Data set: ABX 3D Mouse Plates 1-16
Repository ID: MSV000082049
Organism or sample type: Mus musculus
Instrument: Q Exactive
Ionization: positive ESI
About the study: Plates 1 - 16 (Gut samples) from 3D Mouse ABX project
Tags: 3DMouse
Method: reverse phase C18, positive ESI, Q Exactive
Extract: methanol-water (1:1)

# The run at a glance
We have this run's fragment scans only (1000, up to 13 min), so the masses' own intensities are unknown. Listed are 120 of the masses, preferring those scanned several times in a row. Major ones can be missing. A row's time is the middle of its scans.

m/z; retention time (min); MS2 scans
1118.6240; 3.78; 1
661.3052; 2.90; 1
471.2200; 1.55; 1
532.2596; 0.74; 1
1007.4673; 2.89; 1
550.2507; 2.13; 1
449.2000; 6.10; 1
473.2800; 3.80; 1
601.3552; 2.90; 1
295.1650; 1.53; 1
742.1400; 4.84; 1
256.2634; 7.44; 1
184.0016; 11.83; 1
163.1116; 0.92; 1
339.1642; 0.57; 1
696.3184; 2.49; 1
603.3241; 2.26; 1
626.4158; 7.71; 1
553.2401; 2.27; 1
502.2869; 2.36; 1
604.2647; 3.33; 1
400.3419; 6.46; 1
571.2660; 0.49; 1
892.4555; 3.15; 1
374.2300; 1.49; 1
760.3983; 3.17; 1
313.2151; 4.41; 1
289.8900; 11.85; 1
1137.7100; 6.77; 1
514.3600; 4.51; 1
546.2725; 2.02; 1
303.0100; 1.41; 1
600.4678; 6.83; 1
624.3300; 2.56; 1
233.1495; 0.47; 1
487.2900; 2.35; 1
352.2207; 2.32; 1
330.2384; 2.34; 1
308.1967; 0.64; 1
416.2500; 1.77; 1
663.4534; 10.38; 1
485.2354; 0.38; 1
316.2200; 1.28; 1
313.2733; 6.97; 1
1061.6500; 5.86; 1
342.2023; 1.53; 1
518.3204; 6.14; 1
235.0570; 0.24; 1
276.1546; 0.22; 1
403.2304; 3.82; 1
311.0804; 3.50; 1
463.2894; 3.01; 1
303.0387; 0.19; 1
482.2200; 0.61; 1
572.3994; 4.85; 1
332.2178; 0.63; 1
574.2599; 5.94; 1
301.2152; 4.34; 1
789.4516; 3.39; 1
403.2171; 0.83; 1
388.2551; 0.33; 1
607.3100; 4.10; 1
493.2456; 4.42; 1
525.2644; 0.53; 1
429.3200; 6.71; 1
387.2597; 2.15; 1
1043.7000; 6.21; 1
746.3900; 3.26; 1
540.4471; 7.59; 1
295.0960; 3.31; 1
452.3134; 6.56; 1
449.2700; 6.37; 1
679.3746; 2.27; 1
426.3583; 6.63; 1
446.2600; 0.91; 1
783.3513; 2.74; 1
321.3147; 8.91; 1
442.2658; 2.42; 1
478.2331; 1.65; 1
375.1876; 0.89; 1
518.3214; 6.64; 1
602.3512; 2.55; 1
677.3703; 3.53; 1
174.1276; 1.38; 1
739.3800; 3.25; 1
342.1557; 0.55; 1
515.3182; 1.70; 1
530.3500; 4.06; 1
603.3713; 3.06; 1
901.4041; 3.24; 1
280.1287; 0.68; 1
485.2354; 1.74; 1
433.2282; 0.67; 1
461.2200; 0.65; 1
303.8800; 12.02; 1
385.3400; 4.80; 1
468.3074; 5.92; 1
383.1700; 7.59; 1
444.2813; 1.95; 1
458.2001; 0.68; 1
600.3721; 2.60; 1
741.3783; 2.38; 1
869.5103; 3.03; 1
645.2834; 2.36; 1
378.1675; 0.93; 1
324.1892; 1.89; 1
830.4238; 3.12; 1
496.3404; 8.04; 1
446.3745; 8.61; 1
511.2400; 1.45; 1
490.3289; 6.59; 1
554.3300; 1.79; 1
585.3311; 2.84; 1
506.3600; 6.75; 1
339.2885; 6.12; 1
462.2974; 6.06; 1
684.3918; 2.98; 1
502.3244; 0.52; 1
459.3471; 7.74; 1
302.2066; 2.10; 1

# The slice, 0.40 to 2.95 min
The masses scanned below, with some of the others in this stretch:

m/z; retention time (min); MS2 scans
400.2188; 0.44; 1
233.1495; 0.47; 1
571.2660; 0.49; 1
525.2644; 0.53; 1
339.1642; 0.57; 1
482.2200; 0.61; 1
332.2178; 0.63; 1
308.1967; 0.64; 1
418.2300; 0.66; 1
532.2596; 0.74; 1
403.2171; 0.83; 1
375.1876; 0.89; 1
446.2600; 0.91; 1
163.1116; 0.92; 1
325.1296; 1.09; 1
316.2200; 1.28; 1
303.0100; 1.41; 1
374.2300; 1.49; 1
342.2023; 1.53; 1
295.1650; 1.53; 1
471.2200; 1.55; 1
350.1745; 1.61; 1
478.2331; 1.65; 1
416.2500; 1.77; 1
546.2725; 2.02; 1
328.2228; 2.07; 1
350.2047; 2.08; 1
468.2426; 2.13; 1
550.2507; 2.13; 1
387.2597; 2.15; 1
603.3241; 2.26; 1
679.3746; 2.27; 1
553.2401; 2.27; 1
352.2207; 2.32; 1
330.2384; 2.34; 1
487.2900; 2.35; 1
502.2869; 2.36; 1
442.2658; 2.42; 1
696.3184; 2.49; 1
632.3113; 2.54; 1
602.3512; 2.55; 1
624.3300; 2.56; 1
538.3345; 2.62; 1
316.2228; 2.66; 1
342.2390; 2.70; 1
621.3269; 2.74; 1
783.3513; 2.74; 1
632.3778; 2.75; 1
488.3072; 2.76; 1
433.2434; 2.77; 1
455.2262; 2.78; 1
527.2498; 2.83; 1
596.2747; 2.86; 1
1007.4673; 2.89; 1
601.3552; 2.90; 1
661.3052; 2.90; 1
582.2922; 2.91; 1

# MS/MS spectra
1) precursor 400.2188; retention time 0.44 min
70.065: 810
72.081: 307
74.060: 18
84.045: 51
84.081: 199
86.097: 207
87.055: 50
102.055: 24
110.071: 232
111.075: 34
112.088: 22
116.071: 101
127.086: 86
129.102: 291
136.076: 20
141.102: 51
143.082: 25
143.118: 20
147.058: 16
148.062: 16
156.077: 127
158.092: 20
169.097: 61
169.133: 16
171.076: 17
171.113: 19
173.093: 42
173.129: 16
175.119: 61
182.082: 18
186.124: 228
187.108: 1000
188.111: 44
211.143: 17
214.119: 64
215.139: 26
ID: Likely formula C17H29N5O6 ([M+H]+, ion C17H30N5O6+).
Structure candidates for C17H29N5O6 [M+H]+, most likely first:
  CC(NC(=O)C1CCCN1C(=O)C(NC(=O)C(N)CC(N)=O)C(C)C)C(=O)O (in silico): 18%
  none of these: 82%
Peak assignments:
  70.065: C4H8N+
  72.081: C4H10N+
  84.045: C4H6NO+
  84.081: C5H10N+
  86.097: C5H12N+
  87.055: C3H7N2O+
  110.071: C5H8N3+
  116.071: C5H10NO2+
  127.086: C6H11N2O+
  129.102: C6H13N2O+
  141.102: C7H13N2O+
  156.077: C6H10N3O2+
  169.097: C8H13N2O2+
  173.093: C7H13N2O3+
  175.119: C6H15N4O2+
  186.124: C8H16N3O2+
  187.108: C8H15N2O3+
  214.119: C9H16N3O3+

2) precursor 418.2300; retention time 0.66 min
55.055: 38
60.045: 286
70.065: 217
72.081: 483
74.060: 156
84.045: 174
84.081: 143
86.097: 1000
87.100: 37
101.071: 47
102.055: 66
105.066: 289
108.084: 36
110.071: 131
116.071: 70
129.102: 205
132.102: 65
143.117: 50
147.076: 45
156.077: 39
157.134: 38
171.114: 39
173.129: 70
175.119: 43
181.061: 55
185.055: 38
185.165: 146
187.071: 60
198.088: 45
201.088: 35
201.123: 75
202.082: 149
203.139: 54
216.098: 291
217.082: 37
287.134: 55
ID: Likely formula C17H31N5O7 ([M+H]+, ion C17H32N5O7+).
Peak assignments:
  60.045: C2H6NO+
  70.065: C4H8N+
  72.081: C4H10N+
  74.060: C3H8NO+
  84.045: C4H6NO+
  84.081: C5H10N+
  86.097: C5H12N+
  101.071: C4H9N2O+
  102.055: C4H8NO2+
  105.066: C3H9N2O2+
  110.071: C5H8N3+
  116.071: C5H10NO2+
  129.102: C6H13N2O+
  132.102: C6H14NO2+
  143.117: C7H15N2O+
  147.076: C5H11N2O3+
  173.129: C8H17N2O2+
  175.119: C6H15N4O2+
  181.061: C8H9N2O3+
  185.165: C10H21N2O+
  187.071: C7H11N2O4+
  198.088: C8H12N3O3+
  201.123: C9H17N2O3+
  202.082: C7H12N3O4+
  203.139: C9H19N2O3+
  216.098: C8H14N3O4+
  287.134: C11H19N4O5+

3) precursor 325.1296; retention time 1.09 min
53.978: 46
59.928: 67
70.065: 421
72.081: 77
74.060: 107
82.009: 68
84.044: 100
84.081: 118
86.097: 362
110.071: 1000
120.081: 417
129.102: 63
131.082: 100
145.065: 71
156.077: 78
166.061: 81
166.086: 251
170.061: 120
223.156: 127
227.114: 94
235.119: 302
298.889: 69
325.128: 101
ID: The ion is C17H17N4O3+. This ion alone may not settle the call.
Peak assignments:
  70.065: C4H8N+
  72.081: C4H10N+
  74.060: C3H8NO+
  84.044: C4H6NO+
  84.081: C5H10N+
  110.071: C5H8N3+
  120.081: C8H10N+
  131.082: C5H11N2O2+
  145.065: C10H9O+
  156.077: C6H10N3O2+
  166.061: C7H8N3O2+
  166.086: C9H12NO2+
  170.061: C11H8NO+
  325.128: precursor

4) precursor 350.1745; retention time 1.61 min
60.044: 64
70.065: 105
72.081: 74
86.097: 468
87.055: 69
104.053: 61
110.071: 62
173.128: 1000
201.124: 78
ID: Likely formula C14H27N3O5S ([M+H]+, ion C14H28N3O5S+).
Structure candidates for C14H27N3O5S [M+H]+, most likely first:
  Ser-Ile-Met, CCC(C)C(NC(=O)C(N)CO)C(=O)NC(CCSC)C(=O)O: 11%
  Ser-Leu-Met, CSCCC(NC(=O)C(CC(C)C)NC(=O)C(N)CO)C(=O)O: 6%
  none of these: 83%
Peak assignments:
  60.044: C2H6NO+
  70.065: C4H8N+
  72.081: C4H10N+
  86.097: C5H12N+
  87.055: C3H7N2O+
  104.053: C4H10NS+
  110.071: C5H8N3+
  173.128: C8H17N2O2+
  201.124: C9H17N2O3+

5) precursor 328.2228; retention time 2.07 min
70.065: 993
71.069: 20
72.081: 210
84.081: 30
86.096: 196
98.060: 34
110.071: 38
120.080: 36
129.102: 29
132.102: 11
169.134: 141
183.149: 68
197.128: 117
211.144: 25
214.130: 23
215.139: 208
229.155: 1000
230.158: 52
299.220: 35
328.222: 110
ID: Tentatively Diprotin B, CC(C)CC(NC(=O)C1CCCN1C(=O)C(N)C(C)C)C(=O)O or a related isomer (C16H29N3O4, [M+H]+).
Structure candidates for C16H29N3O4 [M+H]+, most likely first:
  Diprotin B, CC(C)CC(NC(=O)C1CCCN1C(=O)C(N)C(C)C)C(=O)O: 30%
  CCC(C)C(NC(=O)C1CCCN1C(=O)C(N)C(C)C)C(=O)O: 11%
  none of these: 59%
Peak assignments:
  70.065: C4H8N+
  72.081: C4H10N+
  86.096: C5H12N+
  169.134: C9H17N2O+
  183.149: C10H19N2O+
  197.128: C10H17N2O2+
  215.139: C10H19N2O3+
  229.155: C11H21N2O3+
  328.222: precursor

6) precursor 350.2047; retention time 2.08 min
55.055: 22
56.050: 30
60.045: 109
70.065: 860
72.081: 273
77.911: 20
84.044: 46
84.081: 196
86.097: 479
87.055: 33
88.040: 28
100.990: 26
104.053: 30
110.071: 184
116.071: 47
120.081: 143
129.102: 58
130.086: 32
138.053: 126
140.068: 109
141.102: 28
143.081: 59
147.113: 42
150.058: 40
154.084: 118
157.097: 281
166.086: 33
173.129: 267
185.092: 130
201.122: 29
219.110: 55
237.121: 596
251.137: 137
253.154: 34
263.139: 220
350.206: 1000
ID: Comes out with scan 5, and together they fit one molecule, C16H29N3O4, as [M+H]+ there and [M+Na]+ here. That would make the ion C16H29N3NaO4+.
Structure candidates for C16H29N3O4 [M+Na]+, most likely first:
  Ile-Pro-Val, CCC(C)C(N)C(=O)N1CCCC1C(=O)NC(C(=O)O)C(C)C: 7%
  Diprotin B, CC(C)CC(NC(=O)C1CCCN1C(=O)C(N)C(C)C)C(=O)O: 4%
  CCC(C)C(NC(=O)C1CCCN1C(=O)C(N)C(C)C)C(=O)O: 4%
  none of these: 85%
Peak assignments:
  60.045: C2H6NO+
  70.065: C4H8N+
  72.081: C4H10N+
  84.044: C4H6NO+
  84.081: C5H10N+
  86.097: C5H12N+
  110.071: C5H8N3+
  116.071: C5H10NO2+
  120.081: C8H10N+
  129.102: C6H13N2O+
  138.053: C5H9NNaO2+
  140.068: C5H11NNaO2+
  143.081: C6H11N2O2+
  147.113: C6H15N2O2+
  154.084: C6H13NNaO2+
  157.097: C7H13N2O2+
  173.129: C8H17N2O2+
  185.092: C8H13N2O3+
  219.110: C10H16N2NaO2+
  237.121: C10H18N2NaO3+
  251.137: C11H20N2NaO3+
  263.139: C14H19N2O3+
  350.206: precursor

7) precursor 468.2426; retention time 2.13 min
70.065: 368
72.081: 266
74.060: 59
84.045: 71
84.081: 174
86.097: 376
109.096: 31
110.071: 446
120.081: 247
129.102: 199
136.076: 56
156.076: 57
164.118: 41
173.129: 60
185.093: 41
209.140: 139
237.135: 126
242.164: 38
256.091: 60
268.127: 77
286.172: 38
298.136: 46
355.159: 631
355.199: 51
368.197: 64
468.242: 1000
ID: Likely formula C19H35N5O7 ([M+Na]+, ion C19H35N5NaO7+). This ion alone may not settle the call.
Peak assignments:
  70.065: C4H8N+
  72.081: C4H10N+
  74.060: C3H8NO+
  84.045: C4H6NO+
  84.081: C5H10N+
  86.097: C5H12N+
  110.071: C5H8N3+
  120.081: C8H10N+
  129.102: C6H13N2O+
  136.076: C8H10NO+
  156.076: C6H10N3O2+
  164.118: C9H14N3+
  173.129: C8H17N2O2+
  209.140: C10H17N4O+
  237.135: C11H17N4O2+
  256.091: C8H15N3NaO5+
  268.127: C10H19N3NaO4+
  286.172: C8H24N5O6+
  298.136: C8H20N5O7+
  355.159: C13H24N4NaO6+
  468.242: precursor

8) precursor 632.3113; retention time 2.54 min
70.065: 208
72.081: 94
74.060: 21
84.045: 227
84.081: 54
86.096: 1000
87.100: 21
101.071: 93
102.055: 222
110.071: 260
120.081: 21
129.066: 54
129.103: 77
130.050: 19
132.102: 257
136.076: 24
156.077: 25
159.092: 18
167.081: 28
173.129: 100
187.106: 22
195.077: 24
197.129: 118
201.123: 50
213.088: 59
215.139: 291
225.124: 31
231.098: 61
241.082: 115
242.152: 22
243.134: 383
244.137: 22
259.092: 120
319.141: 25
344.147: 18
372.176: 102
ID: Likely formula C27H45N5O12 ([M+H]+, ion C27H46N5O12+).
Peak assignments:
  70.065: C4H8N+
  72.081: C4H10N+
  84.045: C4H6NO+
  84.081: C5H10N+
  86.096: C5H12N+
  101.071: C4H9N2O+
  102.055: C4H8NO2+
  110.071: C5H8N3+
  129.066: C5H9N2O2+
  129.103: C6H13N2O+
  132.102: C6H14NO2+
  173.129: C8H17N2O2+
  197.129: C10H17N2O2+
  201.123: C9H17N2O3+
  213.088: C9H13N2O4+
  215.139: C10H19N2O3+
  231.098: C9H15N2O5+
  241.082: C10H13N2O5+
  243.134: C11H19N2O4+
  259.092: C10H15N2O6+
  372.176: C16H26N3O7+

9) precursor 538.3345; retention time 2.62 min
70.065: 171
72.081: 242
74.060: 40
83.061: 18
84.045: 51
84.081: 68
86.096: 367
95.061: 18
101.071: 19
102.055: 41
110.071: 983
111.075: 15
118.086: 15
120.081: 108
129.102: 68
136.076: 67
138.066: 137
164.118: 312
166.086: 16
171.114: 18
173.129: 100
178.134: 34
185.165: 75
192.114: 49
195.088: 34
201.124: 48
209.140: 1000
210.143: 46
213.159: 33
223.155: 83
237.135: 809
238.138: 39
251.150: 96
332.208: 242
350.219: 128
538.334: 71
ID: Likely formula C25H43N7O6 ([M+H]+, ion C25H44N7O6+).
Peak assignments:
  70.065: C4H8N+
  72.081: C4H10N+
  74.060: C3H8NO+
  84.045: C4H6NO+
  84.081: C5H10N+
  86.096: C5H12N+
  102.055: C4H8NO2+
  110.071: C5H8N3+
  120.081: C8H10N+
  129.102: C6H13N2O+
  136.076: C8H10NO+
  138.066: C6H8N3O+
  164.118: C9H14N3+
  173.129: C8H17N2O2+
  185.165: C10H21N2O+
  192.114: C10H14N3O+
  201.124: C9H17N2O3+
  209.140: C10H17N4O+
  223.155: C11H19N4O+
  237.135: C11H17N4O2+
  350.219: C17H28N5O3+
  538.334: precursor

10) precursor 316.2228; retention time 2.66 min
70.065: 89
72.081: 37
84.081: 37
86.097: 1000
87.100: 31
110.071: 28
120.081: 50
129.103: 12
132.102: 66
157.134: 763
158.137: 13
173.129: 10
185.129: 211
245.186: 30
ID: Likely formula C15H29N3O4 ([M+H]+, ion C15H30N3O4+).
Structure candidates for C15H29N3O4 [M+H]+, most likely first:
  Ala-Ile-Ile, CCC(C)C(NC(=O)C(NC(=O)C(C)N)C(C)CC)C(=O)O: 8%
  Ala-Ile-Leu, CCC(C)C(NC(=O)C(C)N)C(=O)NC(CC(C)C)C(=O)O: 6%
  Ala-Leu-Ile, CCC(C)C(NC(=O)C(CC(C)C)NC(=O)C(C)N)C(=O)O: 5%
  Ala-Leu-Leu, CC(C)CC(NC(=O)C(CC(C)C)NC(=O)C(C)N)C(=O)O: 3%
  none of these: 78%
Peak assignments:
  70.065: C4H8N+
  86.097: C5H12N+
  120.081: C8H10N+
  132.102: C6H14NO2+
  157.134: C8H17N2O+
  185.129: C9H17N2O2+

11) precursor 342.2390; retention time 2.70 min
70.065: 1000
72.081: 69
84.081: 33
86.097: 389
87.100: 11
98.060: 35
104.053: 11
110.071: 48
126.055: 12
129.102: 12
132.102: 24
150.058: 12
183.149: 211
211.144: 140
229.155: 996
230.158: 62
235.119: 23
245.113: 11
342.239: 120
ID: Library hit: diprotin A; C17H31N3O4; [M+H]+; CCC(C)C(N)C(=O)N1CCCC1C(=O)NC(C(=O)O)C(C)CC. No standard was run, so an isomer is possible.
Peak assignments:
  70.065: C4H8N+
  72.081: C4H10N+
  84.081: C5H10N+
  86.097: C5H12N+
  98.060: C5H8NO+
  126.055: C6H8NO2+
  129.102: C6H13N2O+
  132.102: C6H14NO2+
  183.149: C10H19N2O+
  211.144: C11H19N2O2+
  229.155: C11H21N2O3+
  342.239: precursor

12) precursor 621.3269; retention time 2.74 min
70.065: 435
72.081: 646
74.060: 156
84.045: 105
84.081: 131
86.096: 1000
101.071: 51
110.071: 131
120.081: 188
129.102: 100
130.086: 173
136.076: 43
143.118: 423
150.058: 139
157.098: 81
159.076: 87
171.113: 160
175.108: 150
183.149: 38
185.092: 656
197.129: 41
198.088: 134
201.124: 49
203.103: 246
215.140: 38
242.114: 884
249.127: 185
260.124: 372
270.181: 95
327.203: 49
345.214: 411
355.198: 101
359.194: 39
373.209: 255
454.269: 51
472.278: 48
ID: Likely formula C26H48N6O9S ([M+H]+, ion C26H49N6O9S+). Likely class: Carboxylic acids and derivatives.
Peak assignments:
  70.065: C4H8N+
  72.081: C4H10N+
  74.060: C3H8NO+
  84.045: C4H6NO+
  84.081: C5H10N+
  86.096: C5H12N+
  101.071: C4H9N2O+
  110.071: C5H8N3+
  120.081: C8H10N+
  129.102: C6H13N2O+
  130.086: C6H12NO2+
  136.076: C8H10NO+
  143.118: C7H15N2O+
  150.058: C5H12NO2S+
  157.098: C7H13N2O2+
  159.076: C6H11N2O3+
  171.113: C8H15N2O2+
  175.108: C7H15N2O3+
  185.092: C8H13N2O3+
  197.129: C10H17N2O2+
  198.088: C8H12N3O3+
  201.124: C9H17N2O3+
  203.103: C8H15N2O4+
  242.114: C10H16N3O4+
  260.124: C10H18N3O5+
  270.181: C13H24N3O3+
  345.214: C15H29N4O5+
  373.209: C16H29N4O6+
  454.269: C18H40N5O6S+
  472.278: C21H38N5O7+

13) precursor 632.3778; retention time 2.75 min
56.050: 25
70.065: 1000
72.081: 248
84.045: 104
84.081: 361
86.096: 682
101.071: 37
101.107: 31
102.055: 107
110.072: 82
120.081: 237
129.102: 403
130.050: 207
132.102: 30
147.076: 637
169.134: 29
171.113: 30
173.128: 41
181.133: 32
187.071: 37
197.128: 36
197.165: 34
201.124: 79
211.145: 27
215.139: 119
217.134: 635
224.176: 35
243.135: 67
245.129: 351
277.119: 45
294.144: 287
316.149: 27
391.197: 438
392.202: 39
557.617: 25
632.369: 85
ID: Likely formula C31H49N7O7 ([M+H]+, ion C31H50N7O7+).
Peak assignments:
  70.065: C4H8N+
  72.081: C4H10N+
  84.045: C4H6NO+
  84.081: C5H10N+
  86.096: C5H12N+
  102.055: C4H8NO2+
  110.072: C5H8N3+
  120.081: C8H10N+
  129.102: C6H13N2O+
  130.050: C5H8NO3+
  147.076: C5H11N2O3+
  173.128: C8H17N2O2+
  201.124: C9H17N2O3+
  215.139: C10H19N2O3+
  217.134: C13H17N2O+
  245.129: C14H17N2O2+
  294.144: C14H20N3O4+
  391.197: C19H27N4O5+

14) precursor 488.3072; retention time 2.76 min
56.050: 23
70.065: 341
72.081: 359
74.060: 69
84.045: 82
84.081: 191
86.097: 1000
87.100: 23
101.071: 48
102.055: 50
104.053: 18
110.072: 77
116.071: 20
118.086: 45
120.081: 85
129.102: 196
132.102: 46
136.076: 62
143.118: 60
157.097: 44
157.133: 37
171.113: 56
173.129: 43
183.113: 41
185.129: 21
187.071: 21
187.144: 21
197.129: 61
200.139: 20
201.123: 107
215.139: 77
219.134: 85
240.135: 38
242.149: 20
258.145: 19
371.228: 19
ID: The ion is C22H42N5O7+. This ion alone may not settle the call.
Peak assignments:
  70.065: C4H8N+
  72.081: C4H10N+
  74.060: C3H8NO+
  84.045: C4H6NO+
  84.081: C5H10N+
  86.097: C5H12N+
  101.071: C4H9N2O+
  102.055: C4H8NO2+
  110.072: C5H8N3+
  118.086: C5H12NO2+
  120.081: C8H10N+
  129.102: C6H13N2O+
  132.102: C6H14NO2+
  136.076: C8H10NO+
  143.118: C7H15N2O+
  157.097: C7H13N2O2+
  171.113: C8H15N2O2+
  173.129: C8H17N2O2+
  183.113: C9H15N2O2+
  197.129: C10H17N2O2+
  201.123: C9H17N2O3+
  215.139: C10H19N2O3+
  219.134: C9H19N2O4+

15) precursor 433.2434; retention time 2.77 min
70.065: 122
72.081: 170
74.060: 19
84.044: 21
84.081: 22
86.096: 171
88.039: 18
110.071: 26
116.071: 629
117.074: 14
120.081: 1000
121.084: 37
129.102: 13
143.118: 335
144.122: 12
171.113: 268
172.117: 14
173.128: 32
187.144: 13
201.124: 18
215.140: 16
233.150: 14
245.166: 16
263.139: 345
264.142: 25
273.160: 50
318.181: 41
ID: Likely formula C22H32N4O5 ([M+H]+, ion C22H33N4O5+).
Structure candidates for C22H32N4O5 [M+H]+, most likely first:
  CC(N)C(=O)NC(C(=O)NC(Cc1ccccc1)C(=O)N1CCCC1C(=O)O)C(C)C (in silico): 14%
  none of these: 86%
Peak assignments:
  70.065: C4H8N+
  72.081: C4H10N+
  86.096: C5H12N+
  116.071: C5H10NO2+
  120.081: C8H10N+
  143.118: C7H15N2O+
  171.113: C8H15N2O2+
  263.139: C14H19N2O3+
  273.160: C16H21N2O2+
  318.181: C17H24N3O3+

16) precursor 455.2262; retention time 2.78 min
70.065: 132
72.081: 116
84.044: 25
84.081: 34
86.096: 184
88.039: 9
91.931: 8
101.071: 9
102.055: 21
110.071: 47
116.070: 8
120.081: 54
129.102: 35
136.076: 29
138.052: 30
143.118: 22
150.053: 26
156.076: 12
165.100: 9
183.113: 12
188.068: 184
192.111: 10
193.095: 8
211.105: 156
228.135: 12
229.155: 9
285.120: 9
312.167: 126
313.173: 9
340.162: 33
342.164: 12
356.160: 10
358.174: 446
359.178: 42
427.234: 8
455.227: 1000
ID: Comes out with scan 15, and the two masses fit one molecule, C22H32N4O5, as [M+H]+ there and [M+Na]+ here. So this ion is probably C22H32N4NaO5+.
Peak assignments:
  70.065: C4H8N+
  72.081: C4H10N+
  84.044: C4H6NO+
  84.081: C5H10N+
  86.096: C5H12N+
  102.055: C4H8NO2+
  110.071: C5H8N3+
  120.081: C8H10N+
  129.102: C6H13N2O+
  136.076: C8H10NO+
  138.052: C5H9NNaO2+
  143.118: C7H15N2O+
  150.053: C6H9NNaO2+
  188.068: C9H11NNaO2+
  211.105: C8H16N2NaO3+
  312.167: C16H23N3NaO2+
  340.162: C17H23N3NaO3+
  358.174: C17H25N3NaO4+
  455.227: precursor

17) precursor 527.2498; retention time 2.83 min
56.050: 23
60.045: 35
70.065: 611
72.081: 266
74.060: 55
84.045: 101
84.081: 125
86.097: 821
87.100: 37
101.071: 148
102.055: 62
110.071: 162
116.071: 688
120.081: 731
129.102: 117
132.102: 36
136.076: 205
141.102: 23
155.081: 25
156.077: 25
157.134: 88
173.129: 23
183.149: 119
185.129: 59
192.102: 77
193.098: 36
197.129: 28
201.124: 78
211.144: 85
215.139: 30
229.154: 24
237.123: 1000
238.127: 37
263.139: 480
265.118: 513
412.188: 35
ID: Likely formula C27H34N4O7 ([M+H]+, ion C27H35N4O7+).
Structure candidates for C27H34N4O7 [M+H]+, most likely first:
  CC(O)C(N)C(=O)NC(Cc1ccc(O)cc1)C(=O)NC(Cc1ccccc1)C(=O)N1CCCC1C(=O)O (in silico): 22%
  none of these: 78%
Peak assignments:
  70.065: C4H8N+
  72.081: C4H10N+
  74.060: C3H8NO+
  84.045: C4H6NO+
  84.081: C5H10N+
  86.097: C5H12N+
  101.071: C4H9N2O+
  102.055: C4H8NO2+
  110.071: C5H8N3+
  116.071: C5H10NO2+
  120.081: C8H10N+
  129.102: C6H13N2O+
  136.076: C8H10NO+
  157.134: C8H17N2O+
  183.149: C10H19N2O+
  185.129: C9H17N2O2+
  192.102: C11H14NO2+
  201.124: C9H17N2O3+
  211.144: C11H19N2O2+
  237.123: C12H17N2O3+
  263.139: C14H19N2O3+
  265.118: C13H17N2O4+

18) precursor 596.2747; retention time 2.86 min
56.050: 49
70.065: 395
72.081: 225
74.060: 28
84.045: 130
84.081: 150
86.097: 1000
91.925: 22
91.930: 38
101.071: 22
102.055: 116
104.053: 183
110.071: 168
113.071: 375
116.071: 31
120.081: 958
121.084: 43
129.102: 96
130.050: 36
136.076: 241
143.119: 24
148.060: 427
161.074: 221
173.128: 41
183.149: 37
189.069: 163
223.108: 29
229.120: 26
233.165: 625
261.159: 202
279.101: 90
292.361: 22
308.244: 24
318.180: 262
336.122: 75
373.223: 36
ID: Likely formula C27H41N5O8S ([M+H]+, ion C27H42N5O8S+).
Peak assignments:
  56.050: C3H6N+
  70.065: C4H8N+
  72.081: C4H10N+
  84.045: C4H6NO+
  84.081: C5H10N+
  86.097: C5H12N+
  102.055: C4H8NO2+
  104.053: C4H10NS+
  110.071: C5H8N3+
  113.071: C5H9N2O+
  120.081: C8H10N+
  129.102: C6H13N2O+
  136.076: C8H10NO+
  148.060: C5H10NO4+
  161.074: C6H13N2OS+
  173.128: C8H17N2O2+
  233.165: C14H21N2O+
  261.159: C15H21N2O2+
  318.180: C17H24N3O3+
  336.122: C12H22N3O6S+

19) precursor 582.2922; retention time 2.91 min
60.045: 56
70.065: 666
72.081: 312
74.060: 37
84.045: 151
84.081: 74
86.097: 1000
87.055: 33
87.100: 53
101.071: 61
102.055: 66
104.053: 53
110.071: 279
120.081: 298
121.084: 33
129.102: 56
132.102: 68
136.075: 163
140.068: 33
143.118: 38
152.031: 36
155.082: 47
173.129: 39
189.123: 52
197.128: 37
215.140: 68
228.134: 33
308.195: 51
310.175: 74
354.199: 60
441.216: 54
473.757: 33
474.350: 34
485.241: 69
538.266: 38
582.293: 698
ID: Likely formula C25H45N5O7S ([M+Na]+, ion C25H45N5NaO7S+). Likely class: Carboxylic acids and derivatives. This ion alone may not settle the call.
Peak assignments:
  60.045: C2H6NO+
  70.065: C4H8N+
  72.081: C4H10N+
  84.045: C4H6NO+
  84.081: C5H10N+
  86.097: C5H12N+
  101.071: C4H9N2O+
  102.055: C4H8NO2+
  104.053: C4H10NS+
  110.071: C5H8N3+
  120.081: C8H10N+
  129.102: C6H13N2O+
  132.102: C6H14NO2+
  136.075: C8H10NO+
  155.082: C7H11N2O2+
  189.123: C8H17N2O3+
  215.140: C10H19N2O3+
  308.195: C14H27N3NaO3+
  485.241: C20H38N4NaO6S+
  582.293: precursor

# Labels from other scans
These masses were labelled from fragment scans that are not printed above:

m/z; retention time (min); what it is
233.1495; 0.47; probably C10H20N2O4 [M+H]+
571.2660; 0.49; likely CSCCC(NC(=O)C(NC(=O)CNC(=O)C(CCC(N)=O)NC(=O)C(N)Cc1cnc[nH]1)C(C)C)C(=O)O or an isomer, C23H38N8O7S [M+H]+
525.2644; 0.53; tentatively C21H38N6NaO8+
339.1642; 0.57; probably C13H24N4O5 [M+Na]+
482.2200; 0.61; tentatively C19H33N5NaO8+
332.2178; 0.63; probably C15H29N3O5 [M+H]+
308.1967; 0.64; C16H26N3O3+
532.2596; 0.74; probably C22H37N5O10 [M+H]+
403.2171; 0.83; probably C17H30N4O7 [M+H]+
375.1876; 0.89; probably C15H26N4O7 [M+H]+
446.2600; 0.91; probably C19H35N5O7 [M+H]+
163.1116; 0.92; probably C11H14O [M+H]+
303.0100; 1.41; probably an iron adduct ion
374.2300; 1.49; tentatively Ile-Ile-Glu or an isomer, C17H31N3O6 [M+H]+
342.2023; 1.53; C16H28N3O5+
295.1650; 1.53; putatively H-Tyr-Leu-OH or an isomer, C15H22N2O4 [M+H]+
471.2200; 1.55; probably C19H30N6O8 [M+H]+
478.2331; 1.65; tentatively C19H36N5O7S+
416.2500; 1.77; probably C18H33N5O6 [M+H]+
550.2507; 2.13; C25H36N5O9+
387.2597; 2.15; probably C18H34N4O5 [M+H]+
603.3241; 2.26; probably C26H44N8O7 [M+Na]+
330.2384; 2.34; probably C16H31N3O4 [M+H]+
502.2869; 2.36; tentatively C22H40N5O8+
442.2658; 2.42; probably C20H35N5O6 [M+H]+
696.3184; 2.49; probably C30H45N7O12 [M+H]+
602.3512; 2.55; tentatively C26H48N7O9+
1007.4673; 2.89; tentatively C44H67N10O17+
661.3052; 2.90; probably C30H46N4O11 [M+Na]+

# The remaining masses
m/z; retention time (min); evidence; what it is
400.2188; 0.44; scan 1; probably C17H29N5O6 [M+H]+
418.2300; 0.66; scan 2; probably C17H31N5O7 [M+H]+
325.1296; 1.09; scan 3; probably C17H17N4O3+
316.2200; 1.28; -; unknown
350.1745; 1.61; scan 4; probably C14H27N3O5S [M+H]+
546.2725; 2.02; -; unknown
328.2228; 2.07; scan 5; tentatively Diprotin B or an isomer, C16H29N3O4 [M+H]+
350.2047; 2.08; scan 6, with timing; probably [M+Na]+ of the molecule that gives 328.2228 (tentatively Diprotin B or an isomer)
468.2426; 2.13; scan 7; probably C19H35N5O7 [M+Na]+
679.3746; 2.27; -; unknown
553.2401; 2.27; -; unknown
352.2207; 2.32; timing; probably [M+Na]+ of the molecule that gives 330.2384 (C16H31N3O4)
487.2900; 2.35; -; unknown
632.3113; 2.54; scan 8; probably C27H45N5O12 [M+H]+
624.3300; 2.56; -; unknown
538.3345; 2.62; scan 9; probably C25H43N7O6 [M+H]+
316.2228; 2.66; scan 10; probably C15H29N3O4 [M+H]+
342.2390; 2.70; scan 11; putatively diprotin A or an isomer, C17H31N3O4 [M+H]+
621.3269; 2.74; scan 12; probably C26H48N6O9S [M+H]+
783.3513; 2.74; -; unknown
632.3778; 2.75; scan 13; probably C31H49N7O7 [M+H]+
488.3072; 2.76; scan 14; probably C22H42N5O7+
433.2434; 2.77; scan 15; probably C22H32N4O5 [M+H]+
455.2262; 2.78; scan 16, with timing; probably [M+Na]+ of the molecule that gives 433.2434 (C22H32N4O5)
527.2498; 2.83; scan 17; probably C27H34N4O7 [M+H]+
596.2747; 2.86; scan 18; probably C27H41N5O8S [M+H]+
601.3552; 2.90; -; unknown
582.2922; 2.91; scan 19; probably C25H45N5O7S [M+Na]+

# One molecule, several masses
- At 2.07 min, 2 masses probably come from one molecule, tentatively Diprotin B or an isomer (C16H29N3O4): 328.2228 [M+H]+ and 350.2047 [M+Na]+.
- At 2.34 min, 2 masses probably come from one molecule, C16H31N3O4: 330.2384 [M+H]+ and 352.2207 [M+Na]+.
- At 2.77 min, 2 masses probably come from one molecule, C22H32N4O5: 433.2434 [M+H]+ and 455.2262 [M+Na]+.